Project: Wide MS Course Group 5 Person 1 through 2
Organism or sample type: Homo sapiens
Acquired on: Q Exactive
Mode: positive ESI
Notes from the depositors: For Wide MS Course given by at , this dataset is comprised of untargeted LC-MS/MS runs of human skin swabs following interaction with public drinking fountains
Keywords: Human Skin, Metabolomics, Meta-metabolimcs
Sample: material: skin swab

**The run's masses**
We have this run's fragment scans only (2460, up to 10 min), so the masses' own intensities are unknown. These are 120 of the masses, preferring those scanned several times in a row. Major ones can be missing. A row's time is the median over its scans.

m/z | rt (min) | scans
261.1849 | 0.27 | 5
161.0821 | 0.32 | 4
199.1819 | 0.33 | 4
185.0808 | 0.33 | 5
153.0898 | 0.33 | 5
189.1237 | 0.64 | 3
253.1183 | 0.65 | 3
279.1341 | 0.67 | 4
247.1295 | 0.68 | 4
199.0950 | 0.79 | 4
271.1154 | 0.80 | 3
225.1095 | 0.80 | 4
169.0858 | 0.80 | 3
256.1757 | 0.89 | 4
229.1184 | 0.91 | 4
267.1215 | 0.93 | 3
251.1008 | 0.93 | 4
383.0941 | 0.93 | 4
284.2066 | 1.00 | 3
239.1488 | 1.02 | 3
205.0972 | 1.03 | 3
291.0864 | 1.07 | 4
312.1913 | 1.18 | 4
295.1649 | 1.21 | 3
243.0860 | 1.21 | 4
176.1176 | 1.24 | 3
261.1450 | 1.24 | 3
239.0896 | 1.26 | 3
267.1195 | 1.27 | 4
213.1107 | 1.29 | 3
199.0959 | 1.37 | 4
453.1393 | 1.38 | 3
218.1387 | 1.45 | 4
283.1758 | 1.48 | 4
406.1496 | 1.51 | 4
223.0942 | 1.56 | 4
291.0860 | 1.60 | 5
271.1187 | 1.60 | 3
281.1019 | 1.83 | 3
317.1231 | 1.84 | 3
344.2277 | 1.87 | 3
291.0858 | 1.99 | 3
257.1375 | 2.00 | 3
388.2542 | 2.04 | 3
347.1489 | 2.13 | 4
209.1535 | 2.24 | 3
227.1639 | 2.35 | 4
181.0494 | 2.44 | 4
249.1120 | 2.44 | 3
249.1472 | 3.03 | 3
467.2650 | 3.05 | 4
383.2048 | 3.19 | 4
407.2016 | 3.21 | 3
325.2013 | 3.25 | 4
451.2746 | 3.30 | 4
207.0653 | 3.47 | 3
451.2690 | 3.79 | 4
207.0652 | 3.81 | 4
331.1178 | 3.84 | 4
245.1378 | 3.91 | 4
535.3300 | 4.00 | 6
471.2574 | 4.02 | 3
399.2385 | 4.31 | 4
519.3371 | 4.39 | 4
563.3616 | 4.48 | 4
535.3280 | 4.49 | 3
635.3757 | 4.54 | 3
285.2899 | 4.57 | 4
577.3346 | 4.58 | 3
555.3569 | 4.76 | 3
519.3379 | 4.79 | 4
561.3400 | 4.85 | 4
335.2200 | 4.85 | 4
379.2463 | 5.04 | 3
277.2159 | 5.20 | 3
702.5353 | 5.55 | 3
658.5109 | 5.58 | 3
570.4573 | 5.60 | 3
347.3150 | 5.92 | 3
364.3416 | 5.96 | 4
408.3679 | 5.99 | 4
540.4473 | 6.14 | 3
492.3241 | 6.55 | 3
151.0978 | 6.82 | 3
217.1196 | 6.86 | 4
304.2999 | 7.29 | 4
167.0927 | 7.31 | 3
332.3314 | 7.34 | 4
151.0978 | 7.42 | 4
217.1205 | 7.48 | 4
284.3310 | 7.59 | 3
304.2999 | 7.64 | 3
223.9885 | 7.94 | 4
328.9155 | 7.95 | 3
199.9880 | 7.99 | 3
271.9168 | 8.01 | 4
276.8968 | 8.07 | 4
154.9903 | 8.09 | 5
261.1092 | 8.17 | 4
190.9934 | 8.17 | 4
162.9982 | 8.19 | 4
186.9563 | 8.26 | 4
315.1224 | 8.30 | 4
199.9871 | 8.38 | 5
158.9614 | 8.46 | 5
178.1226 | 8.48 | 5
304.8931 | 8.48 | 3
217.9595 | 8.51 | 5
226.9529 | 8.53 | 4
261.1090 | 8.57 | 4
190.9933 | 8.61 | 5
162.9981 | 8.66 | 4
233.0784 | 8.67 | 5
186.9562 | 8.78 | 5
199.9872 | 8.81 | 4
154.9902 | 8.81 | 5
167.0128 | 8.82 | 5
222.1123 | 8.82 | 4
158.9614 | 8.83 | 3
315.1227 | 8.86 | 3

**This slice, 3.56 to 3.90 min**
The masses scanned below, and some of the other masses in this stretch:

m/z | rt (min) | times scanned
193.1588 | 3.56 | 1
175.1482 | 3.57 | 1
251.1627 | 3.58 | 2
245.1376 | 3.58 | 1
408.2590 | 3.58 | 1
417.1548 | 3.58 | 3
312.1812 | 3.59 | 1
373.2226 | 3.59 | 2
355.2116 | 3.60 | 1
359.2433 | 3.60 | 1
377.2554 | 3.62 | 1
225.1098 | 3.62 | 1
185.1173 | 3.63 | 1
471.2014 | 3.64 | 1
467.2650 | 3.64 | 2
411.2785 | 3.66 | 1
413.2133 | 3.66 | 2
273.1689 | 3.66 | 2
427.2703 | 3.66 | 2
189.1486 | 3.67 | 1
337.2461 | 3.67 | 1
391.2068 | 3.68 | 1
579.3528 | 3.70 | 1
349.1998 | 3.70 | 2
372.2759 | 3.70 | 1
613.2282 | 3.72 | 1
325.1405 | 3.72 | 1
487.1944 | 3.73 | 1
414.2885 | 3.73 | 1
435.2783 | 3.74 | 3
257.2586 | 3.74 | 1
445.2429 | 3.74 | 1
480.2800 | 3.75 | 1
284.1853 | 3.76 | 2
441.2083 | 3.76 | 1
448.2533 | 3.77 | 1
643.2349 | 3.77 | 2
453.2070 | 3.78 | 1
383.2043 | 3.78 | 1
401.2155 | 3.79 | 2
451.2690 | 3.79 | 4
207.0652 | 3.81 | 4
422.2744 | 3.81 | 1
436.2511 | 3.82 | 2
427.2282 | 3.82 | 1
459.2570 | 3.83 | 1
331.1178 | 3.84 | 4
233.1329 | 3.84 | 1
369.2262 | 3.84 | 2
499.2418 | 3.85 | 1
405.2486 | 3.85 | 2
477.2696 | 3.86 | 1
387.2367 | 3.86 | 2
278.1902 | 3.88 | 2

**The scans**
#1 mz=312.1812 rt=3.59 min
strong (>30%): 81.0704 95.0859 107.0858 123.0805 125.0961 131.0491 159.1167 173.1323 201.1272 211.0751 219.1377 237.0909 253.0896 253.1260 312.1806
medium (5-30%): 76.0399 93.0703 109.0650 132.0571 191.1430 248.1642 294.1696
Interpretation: Tentative composition C16H26NO5+. (p = 0.77).
Annotated peaks:
76.0399 = C2H6NO2+
81.0704 = C6H9+
93.0703 = C7H9+
95.0859 = C7H11+
107.0858 = C8H11+
109.0650 = C7H9O+
125.0961 = C8H13O+
131.0491 = C9H7O+
132.0571 = C9H8O+•
159.1167 = C12H15+
173.1323 = C13H17+
191.1430 = C13H19O+
201.1272 = C14H17O+
219.1377 = C14H19O2+
248.1642 = C15H22NO2+
294.1696 = C16H24NO4+
312.1806 = C16H26NO5+ precursor

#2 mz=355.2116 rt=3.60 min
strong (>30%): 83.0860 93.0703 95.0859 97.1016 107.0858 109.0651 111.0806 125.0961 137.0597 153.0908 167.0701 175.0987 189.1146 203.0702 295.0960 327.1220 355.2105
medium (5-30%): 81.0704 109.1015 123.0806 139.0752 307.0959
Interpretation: Fragments with one fitting formula: 109.1015 C8H13+, 109.0651 C7H9O+, 107.0858 C8H11+, 97.1016 C7H13+, 95.0859 C7H11+, 93.0703 C7H9+, 83.0860 C6H11+, 81.0704 C6H9+. Ranked ion formulas (unconfirmed): C20H27N4O2+, score 0.21.

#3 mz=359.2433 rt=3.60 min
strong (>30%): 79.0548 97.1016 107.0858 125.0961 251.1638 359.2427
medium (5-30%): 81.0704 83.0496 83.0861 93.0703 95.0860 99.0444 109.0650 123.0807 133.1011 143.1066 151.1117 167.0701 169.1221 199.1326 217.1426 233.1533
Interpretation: Ranked ion formulas (unconfirmed): C19H35O6+, score 0.50; C20H31N4O2+, score 0.28. If right, neutral C19H34O6, [M+H]+. Under C19H35O6+: fragments: 217.1426 C11H21O4+, 199.1326 C11H19O3+, 169.1221 C10H17O2+, 167.0701 C9H11O3+, 151.1117 C10H15O+, 143.1066 C8H15O2+, 133.1011 C10H13+, 125.0961 C8H13O+, 109.0650 C7H9O+, 107.0858 C8H11+, 99.0444 C5H7O2+, 97.1016 C7H13+, 95.0860 C7H11+, 93.0703 C7H9+, 83.0861 C6H11+, 83.0496 C5H7O+, 81.0704 C6H9+, 79.0548 C6H7+. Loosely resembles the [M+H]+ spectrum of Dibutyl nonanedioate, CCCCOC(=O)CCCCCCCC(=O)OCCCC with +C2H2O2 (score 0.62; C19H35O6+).

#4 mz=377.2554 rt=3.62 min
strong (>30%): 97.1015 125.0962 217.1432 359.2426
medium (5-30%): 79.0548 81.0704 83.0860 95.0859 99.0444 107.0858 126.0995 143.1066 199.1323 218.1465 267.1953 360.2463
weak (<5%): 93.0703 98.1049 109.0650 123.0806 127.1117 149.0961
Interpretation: Ranked ion formulas (unconfirmed): C20H33N4O3+, score 0.59. If right, neutral C20H32N4O3, [M+H]+. Under C20H33N4O3+: assigned ions: 359.2426 C20H31N4O2+, 267.1953 C16H27O3+, 199.1323 C11H19O3+, 149.0961 C10H13O+, 143.1066 C8H15O2+, 127.1117 C8H15O+, 125.0962 C8H13O+, 109.0650 C7H9O+, 107.0858 C8H11+, 99.0444 C5H7O2+, 97.1015 C7H13+, 95.0859 C7H11+, 93.0703 C7H9+, 83.0860 C6H11+, 81.0704 C6H9+, 79.0548 C6H7+.

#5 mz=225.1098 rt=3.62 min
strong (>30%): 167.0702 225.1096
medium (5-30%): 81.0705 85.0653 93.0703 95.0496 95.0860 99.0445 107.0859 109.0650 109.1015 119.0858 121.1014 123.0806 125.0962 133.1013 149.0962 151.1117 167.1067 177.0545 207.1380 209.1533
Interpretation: Tentative composition C10H18NaO4+. (p = 0.59).
Annotated peaks:
81.0705 = C6H9+
85.0653 = C5H9O+
93.0703 = C7H9+
95.0496 = C6H7O+
95.0860 = C7H11+
99.0445 = C5H7O2+
107.0859 = C8H11+
109.0650 = C7H9O+
109.1015 = C8H13+
119.0858 = C9H11+
121.1014 = C9H13+
125.0962 = C8H13O+
133.1013 = C10H13+
149.0962 = C10H13O+
151.1117 = C10H15O+
167.1067 = C10H15O2+
225.1096 = C10H18NaO4+ precursor

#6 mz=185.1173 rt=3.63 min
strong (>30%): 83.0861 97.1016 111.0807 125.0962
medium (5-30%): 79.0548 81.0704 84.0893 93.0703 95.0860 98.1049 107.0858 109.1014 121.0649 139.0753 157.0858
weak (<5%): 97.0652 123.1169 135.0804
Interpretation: [M+H-H2O]+ of C10H18O4; best candidate, uncertain: COC(=O)CCCCCCCC(=O)O. (p = 0.57).
Annotated peaks:
79.0548 = C6H7+
81.0704 = C6H9+
83.0861 = C6H11+
93.0703 = C7H9+
95.0860 = C7H11+
97.0652 = C6H9O+
97.1016 = C7H13+
107.0858 = C8H11+
109.1014 = C8H13+
111.0807 = C7H11O+
121.0649 = C8H9O+
123.1169 = C9H15+
125.0962 = C8H13O+
135.0804 = C9H11O+
139.0753 = C8H11O2+
157.0858 = C8H13O3+
Candidates for C10H18O4 [M+H-H2O]+, with the chance of each:
COC(=O)CCCCCCCC(=O)O 0.57
Sebacic acid, O=C(O)CCCCCCCCC(=O)O 0.06
other 0.37

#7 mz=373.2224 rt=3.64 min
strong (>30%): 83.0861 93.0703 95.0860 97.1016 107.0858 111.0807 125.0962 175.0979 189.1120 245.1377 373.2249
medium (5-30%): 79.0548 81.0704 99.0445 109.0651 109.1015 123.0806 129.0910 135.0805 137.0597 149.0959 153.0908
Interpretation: Ranked ion formulas (unconfirmed): C19H33O7+, score 0.80; C20H29N4O3+, score 0.20. If right, neutral C19H32O7, [M+H]+. Under C19H33O7+: assigned product ions: 245.1377 C12H21O5+, 189.1120 C9H17O4+, 153.0908 C9H13O2+, 149.0959 C10H13O+, 137.0597 C8H9O2+, 135.0805 C9H11O+, 129.0910 C7H13O2+, 125.0962 C8H13O+, 111.0807 C7H11O+, 109.1015 C8H13+, 109.0651 C7H9O+, 107.0858 C8H11+, 99.0445 C5H7O2+, 97.1016 C7H13+, 95.0860 C7H11+, 93.0703 C7H9+, 83.0861 C6H11+, 81.0704 C6H9+, 79.0548 C6H7+.

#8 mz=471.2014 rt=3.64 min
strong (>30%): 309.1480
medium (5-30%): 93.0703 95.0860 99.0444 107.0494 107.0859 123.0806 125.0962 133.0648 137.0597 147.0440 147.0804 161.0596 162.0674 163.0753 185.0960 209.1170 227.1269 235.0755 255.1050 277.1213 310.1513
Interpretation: Tentative composition C26H31O8+. (p = 0.75).
Annotated peaks:
93.0703 = C7H9+
95.0860 = C7H11+
99.0444 = C5H7O2+
107.0494 = C7H7O+
107.0859 = C8H11+
125.0962 = C8H13O+
133.0648 = C9H9O+
137.0597 = C8H9O2+
147.0440 = C9H7O2+
147.0804 = C10H11O+
161.0596 = C10H9O2+
162.0674 = C10H10O2+•
163.0753 = C10H11O2+
185.0960 = C13H13O+
209.1170 = C12H17O3+
227.1269 = C12H19O4+
235.0755 = C16H11O2+
277.1213 = C19H17O2+
309.1480 = C20H21O3+

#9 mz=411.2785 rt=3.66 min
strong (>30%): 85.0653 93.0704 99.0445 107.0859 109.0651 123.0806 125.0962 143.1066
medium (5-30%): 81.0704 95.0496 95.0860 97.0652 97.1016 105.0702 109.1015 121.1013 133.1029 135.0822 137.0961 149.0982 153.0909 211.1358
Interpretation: Fragments with one fitting formula: 121.1013 C9H13+, 109.1015 C8H13+, 109.0651 C7H9O+, 107.0859 C8H11+, 105.0702 C8H9+, 99.0445 C5H7O2+, 97.1016 C7H13+, 97.0652 C6H9O+, 95.0860 C7H11+, 95.0496 C6H7O+, 93.0704 C7H9+, 85.0653 C5H9O+, 81.0704 C6H9+.

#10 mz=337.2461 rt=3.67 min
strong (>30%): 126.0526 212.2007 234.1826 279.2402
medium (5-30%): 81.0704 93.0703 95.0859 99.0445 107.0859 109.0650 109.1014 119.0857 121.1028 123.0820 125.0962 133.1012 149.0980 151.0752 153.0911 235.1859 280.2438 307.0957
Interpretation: Fragments with one fitting formula: 133.1012 C10H13+, 119.0857 C9H11+, 109.1014 C8H13+, 107.0859 C8H11+, 99.0445 C5H7O2+, 95.0859 C7H11+, 93.0703 C7H9+, 81.0704 C6H9+.

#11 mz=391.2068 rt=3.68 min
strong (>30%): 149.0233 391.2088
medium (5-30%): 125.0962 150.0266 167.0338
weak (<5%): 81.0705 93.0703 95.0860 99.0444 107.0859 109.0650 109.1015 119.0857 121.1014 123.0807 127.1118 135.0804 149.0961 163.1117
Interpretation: Tentative composition C20H32NaO6+. This scan alone may not settle the call. (p = 0.64).
Annotated peaks:
81.0705 = C6H9+
93.0703 = C7H9+
95.0860 = C7H11+
99.0444 = C5H7O2+
107.0859 = C8H11+
109.0650 = C7H9O+
109.1015 = C8H13+
119.0857 = C9H11+
121.1014 = C9H13+
125.0962 = C8H13O+
127.1118 = C8H15O+
135.0804 = C9H11O+
149.0233 = C8H5O3+
149.0961 = C10H13O+
163.1117 = C11H15O+
167.0338 = C8H7O4+
391.2088 = C20H32NaO6+ precursor

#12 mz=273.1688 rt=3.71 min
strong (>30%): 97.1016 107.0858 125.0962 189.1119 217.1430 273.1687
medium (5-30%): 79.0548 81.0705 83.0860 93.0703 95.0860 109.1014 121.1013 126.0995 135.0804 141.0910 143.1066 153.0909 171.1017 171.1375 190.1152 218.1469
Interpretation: Ion C14H25O5+, likely [M+H]+ of C14H24O5; structure open. (p = 0.85).
Annotated peaks:
79.0548 = C6H7+
81.0705 = C6H9+
83.0860 = C6H11+
93.0703 = C7H9+
95.0860 = C7H11+
97.1016 = C7H13+
107.0858 = C8H11+
109.1014 = C8H13+
121.1013 = C9H13+
125.0962 = C8H13O+
135.0804 = C9H11O+
141.0910 = C8H13O2+
143.1066 = C8H15O2+
153.0909 = C9H13O2+
171.1017 = C9H15O3+
171.1375 = C10H19O2+
189.1119 = C9H17O4+
217.1430 = C11H21O4+
273.1687 = C14H25O5+ precursor

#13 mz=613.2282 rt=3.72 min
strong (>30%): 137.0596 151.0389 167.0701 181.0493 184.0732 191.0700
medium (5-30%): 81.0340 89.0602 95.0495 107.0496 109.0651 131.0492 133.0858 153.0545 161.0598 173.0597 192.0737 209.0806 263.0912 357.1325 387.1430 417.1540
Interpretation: Ranked ion formulas (unconfirmed): C32H37O12+, score 0.53. If right, neutral C32H36O12, [M+H]+. Under C32H37O12+: assigned product ions: 417.1540 C22H25O8+, 387.1430 C21H23O7+, 357.1325 C20H21O6+, 263.0912 C14H15O5+, 209.0806 C11H13O4+, 191.0700 C11H11O3+, 181.0493 C9H9O4+, 173.0597 C11H9O2+, 167.0701 C9H11O3+, 161.0598 C10H9O2+, 153.0545 C8H9O3+, 151.0389 C8H7O3+, 137.0596 C8H9O2+, 133.0858 C6H13O3+, 131.0492 C9H7O+, 109.0651 C7H9O+, 107.0496 C7H7O+, 95.0495 C6H7O+, 89.0602 C4H9O2+, 81.0340 C5H5O+. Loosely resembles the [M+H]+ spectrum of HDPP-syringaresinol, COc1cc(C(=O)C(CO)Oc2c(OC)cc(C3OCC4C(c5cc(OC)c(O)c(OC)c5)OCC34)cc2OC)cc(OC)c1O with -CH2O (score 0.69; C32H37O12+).

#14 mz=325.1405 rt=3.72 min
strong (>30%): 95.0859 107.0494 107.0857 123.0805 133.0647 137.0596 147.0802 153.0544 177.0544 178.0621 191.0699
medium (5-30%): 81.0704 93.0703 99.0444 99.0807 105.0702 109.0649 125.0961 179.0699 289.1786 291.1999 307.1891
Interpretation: Ranked ion formulas (unconfirmed): C13H26O7P+, score 0.50; C18H22NaO4+, score 0.14. If right, neutral C13H25O7P, [M+H]+. Under C13H26O7P+: assigned ions: 191.0699 C11H11O3+, 179.0699 C10H11O3+, 177.0544 C10H9O3+, 153.0544 C8H9O3+, 147.0802 C10H11O+, 137.0596 C8H9O2+, 133.0647 C9H9O+, 125.0961 C8H13O+, 109.0649 C7H9O+, 107.0857 C8H11+, 107.0494 C7H7O+, 105.0702 C8H9+, 99.0807 C6H11O+, 99.0444 C5H7O2+, 95.0859 C7H11+, 93.0703 C7H9+, 81.0704 C6H9+.

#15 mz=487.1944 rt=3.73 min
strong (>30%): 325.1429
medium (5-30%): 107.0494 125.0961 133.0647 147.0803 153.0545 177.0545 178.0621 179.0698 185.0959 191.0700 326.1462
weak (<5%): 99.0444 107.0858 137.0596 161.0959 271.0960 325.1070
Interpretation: Losses from the precursor: C6H10O5 to 325.1429. Fragments with one fitting formula: 107.0494 C7H7O+.

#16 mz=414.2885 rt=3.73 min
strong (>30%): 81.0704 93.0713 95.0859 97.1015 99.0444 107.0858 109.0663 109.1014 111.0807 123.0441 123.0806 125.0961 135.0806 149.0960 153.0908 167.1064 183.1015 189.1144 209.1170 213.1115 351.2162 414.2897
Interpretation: Fragments with one fitting formula: 111.0807 C7H11O+, 109.1014 C8H13+, 107.0858 C8H11+, 99.0444 C5H7O2+, 97.1015 C7H13+, 95.0859 C7H11+, 81.0704 C6H9+.

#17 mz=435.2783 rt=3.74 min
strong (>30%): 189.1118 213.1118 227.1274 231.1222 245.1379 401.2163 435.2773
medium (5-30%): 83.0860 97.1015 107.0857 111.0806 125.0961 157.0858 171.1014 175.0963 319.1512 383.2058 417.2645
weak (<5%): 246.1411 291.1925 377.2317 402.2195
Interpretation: Fragments with one fitting formula: 107.0857 C8H11+, 97.1015 C7H13+, 83.0860 C6H11+. Ranked ion formulas (unconfirmed): C22H43O6S+, score 0.14.

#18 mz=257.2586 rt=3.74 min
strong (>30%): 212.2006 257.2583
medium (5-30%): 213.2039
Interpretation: [M+H]+ of C15H32N2O, probably N-[3-(dimethylamino)propyl]decanamide, CCCCCCCCCC(=O)NCCCN(C)C. (p = 0.79).
Annotated peaks:
212.2006 = C13H26NO+
257.2583 = C15H33N2O+ precursor
Candidates for C15H32N2O [M+H]+, with the chance of each:
N-[3-(dimethylamino)propyl]decanamide, CCCCCCCCCC(=O)NCCCN(C)C 0.79
other 0.21

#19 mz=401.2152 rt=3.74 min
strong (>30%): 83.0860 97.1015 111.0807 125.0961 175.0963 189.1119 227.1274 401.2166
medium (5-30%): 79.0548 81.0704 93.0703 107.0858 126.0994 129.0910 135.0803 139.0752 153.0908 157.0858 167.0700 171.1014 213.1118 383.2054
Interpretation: Tentative composition C20H33O8+. (p = 0.70).
Annotated peaks:
79.0548 = C6H7+
81.0704 = C6H9+
83.0860 = C6H11+
93.0703 = C7H9+
97.1015 = C7H13+
107.0858 = C8H11+
111.0807 = C7H11O+
125.0961 = C8H13O+
129.0910 = C7H13O2+
135.0803 = C9H11O+
139.0752 = C8H11O2+
153.0908 = C9H13O2+
157.0858 = C8H13O3+
167.0700 = C9H11O3+
171.1014 = C9H15O3+
175.0963 = C8H15O4+
189.1119 = C9H17O4+
213.1118 = C11H17O4+
227.1274 = C12H19O4+
383.2054 = C20H31O7+
401.2166 = C20H33O8+ precursor

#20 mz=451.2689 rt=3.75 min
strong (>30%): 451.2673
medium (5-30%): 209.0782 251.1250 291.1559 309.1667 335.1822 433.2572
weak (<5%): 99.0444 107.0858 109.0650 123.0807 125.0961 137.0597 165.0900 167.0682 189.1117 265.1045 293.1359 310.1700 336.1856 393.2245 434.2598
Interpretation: Fragments with one fitting formula: 109.0650 C7H9O+, 107.0858 C8H11+, 99.0444 C5H7O2+.

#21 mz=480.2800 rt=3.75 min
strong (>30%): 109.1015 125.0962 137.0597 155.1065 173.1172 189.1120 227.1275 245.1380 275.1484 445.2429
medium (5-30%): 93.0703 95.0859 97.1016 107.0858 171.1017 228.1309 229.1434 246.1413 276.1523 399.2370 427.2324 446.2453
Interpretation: Tentative composition C22H42NO10+.
Annotated peaks:
93.0703 = C7H9+
95.0859 = C7H11+
97.1016 = C7H13+
107.0858 = C8H11+
109.1015 = C8H13+
125.0962 = C8H13O+
137.0597 = C8H9O2+
155.1065 = C9H15O2+
171.1017 = C9H15O3+
173.1172 = C9H17O3+
189.1120 = C9H17O4+
227.1275 = C12H19O4+
229.1434 = C12H21O4+
245.1380 = C12H21O5+
275.1484 = C13H23O6+
399.2370 = C21H35O7+
427.2324 = C22H35O8+
445.2429 = C22H37O9+

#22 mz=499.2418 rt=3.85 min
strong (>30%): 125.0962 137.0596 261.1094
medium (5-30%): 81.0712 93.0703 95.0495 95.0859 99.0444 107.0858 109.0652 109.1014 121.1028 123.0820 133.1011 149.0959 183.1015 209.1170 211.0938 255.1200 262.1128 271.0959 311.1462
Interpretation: Fragments with one fitting formula: 133.1011 C10H13+, 109.1014 C8H13+, 109.0652 C7H9O+, 107.0858 C8H11+, 99.0444 C5H7O2+, 95.0859 C7H11+, 95.0495 C6H7O+, 93.0703 C7H9+.

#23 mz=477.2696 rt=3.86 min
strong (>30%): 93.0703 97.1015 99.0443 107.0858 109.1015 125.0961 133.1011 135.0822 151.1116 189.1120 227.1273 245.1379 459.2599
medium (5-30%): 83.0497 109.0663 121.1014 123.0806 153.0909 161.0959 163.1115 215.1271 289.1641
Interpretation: Tentative composition C23H41O10+. This ion alone may not settle the call. (p = 0.69).
Annotated peaks:
83.0497 = C5H7O+
93.0703 = C7H9+
97.1015 = C7H13+
99.0443 = C5H7O2+
107.0858 = C8H11+
109.1015 = C8H13+
121.1014 = C9H13+
125.0961 = C8H13O+
133.1011 = C10H13+
151.1116 = C10H15O+
153.0909 = C9H13O2+
161.0959 = C11H13O+
163.1115 = C11H15O+
189.1120 = C9H17O4+
215.1271 = C11H19O4+
227.1273 = C12H19O4+
245.1379 = C12H21O5+
289.1641 = C14H25O6+
459.2599 = C23H39O9+

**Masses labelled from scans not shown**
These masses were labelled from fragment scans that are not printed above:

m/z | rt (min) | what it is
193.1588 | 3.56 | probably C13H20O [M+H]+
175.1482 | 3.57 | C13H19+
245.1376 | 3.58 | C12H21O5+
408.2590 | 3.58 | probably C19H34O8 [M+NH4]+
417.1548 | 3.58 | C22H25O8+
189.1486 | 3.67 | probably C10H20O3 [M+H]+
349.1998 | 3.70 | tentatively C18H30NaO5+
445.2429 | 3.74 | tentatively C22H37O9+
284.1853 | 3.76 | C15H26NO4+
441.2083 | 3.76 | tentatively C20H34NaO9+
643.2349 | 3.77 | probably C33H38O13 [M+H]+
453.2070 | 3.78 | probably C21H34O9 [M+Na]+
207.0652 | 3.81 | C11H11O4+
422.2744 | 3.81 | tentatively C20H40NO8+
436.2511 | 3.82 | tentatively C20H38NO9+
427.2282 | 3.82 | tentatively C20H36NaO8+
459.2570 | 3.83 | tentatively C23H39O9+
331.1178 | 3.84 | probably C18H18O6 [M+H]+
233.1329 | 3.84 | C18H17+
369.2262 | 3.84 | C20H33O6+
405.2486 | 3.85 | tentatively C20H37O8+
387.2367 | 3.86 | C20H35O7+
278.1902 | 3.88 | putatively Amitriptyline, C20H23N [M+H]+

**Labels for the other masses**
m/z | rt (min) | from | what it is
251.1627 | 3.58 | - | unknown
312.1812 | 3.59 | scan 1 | tentatively C16H26NO5+
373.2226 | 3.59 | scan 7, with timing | probably [M+H-H2O]+ of the molecule that gives 408.2590 (C19H34O8)
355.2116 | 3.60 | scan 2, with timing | probably [M+H-2H2O]+ of the molecule that gives 408.2590 (C19H34O8)
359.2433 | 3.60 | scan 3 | unknown
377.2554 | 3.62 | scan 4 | unknown
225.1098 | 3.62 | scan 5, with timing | probably [M+Na]+ of the molecule that gives 185.1173 (tentatively COC(=O)CCCCCCCC(=O)O)
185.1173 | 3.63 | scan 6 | tentatively COC(=O)CCCCCCCC(=O)O, C10H18O4 [M+H-H2O]+
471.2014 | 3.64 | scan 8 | tentatively C26H31O8+
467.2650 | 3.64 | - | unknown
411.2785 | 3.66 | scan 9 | unknown
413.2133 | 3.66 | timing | probably [M+Na]+ of the molecule that gives 408.2590 (C19H34O8)
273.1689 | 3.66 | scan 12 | probably C14H24O5 [M+H]+
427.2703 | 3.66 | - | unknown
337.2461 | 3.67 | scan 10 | unknown
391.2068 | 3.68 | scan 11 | tentatively C20H32NaO6+
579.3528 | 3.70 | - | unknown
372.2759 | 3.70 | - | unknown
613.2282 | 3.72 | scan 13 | unknown
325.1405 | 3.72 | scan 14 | unknown
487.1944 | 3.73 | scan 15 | unknown
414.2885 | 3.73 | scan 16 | unknown
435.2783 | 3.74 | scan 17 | unknown
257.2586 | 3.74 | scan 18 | likely N-[3-(dimethylamino)propyl]decanamide, C15H32N2O [M+H]+, usually a lab contaminant
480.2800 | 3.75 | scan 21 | tentatively C22H42NO10+
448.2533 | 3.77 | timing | probably [M+NH4]+ of the molecule that gives 453.2070 (C21H34O9)
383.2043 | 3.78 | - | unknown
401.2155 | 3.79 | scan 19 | tentatively C20H33O8+
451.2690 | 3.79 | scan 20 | unknown
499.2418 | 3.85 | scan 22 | unknown
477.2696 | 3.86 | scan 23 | tentatively C23H41O10+

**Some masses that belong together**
- At 3.58 min, 4 masses probably come from one molecule, C19H34O8: 408.2590 [M+NH4]+, 413.2133 [M+Na]+, 373.2226 [M+H-H2O]+ and 355.2116 [M+H-2H2O]+.
- At 3.63 min, 2 masses probably come from one molecule, tentatively COC(=O)CCCCCCCC(=O)O (C10H18O4): 185.1173 [M+H-H2O]+ and 225.1098 [M+Na]+.
- At 3.78 min, 2 masses probably come from one molecule, C21H34O9: 453.2070 [M+Na]+ and 448.2533 [M+NH4]+.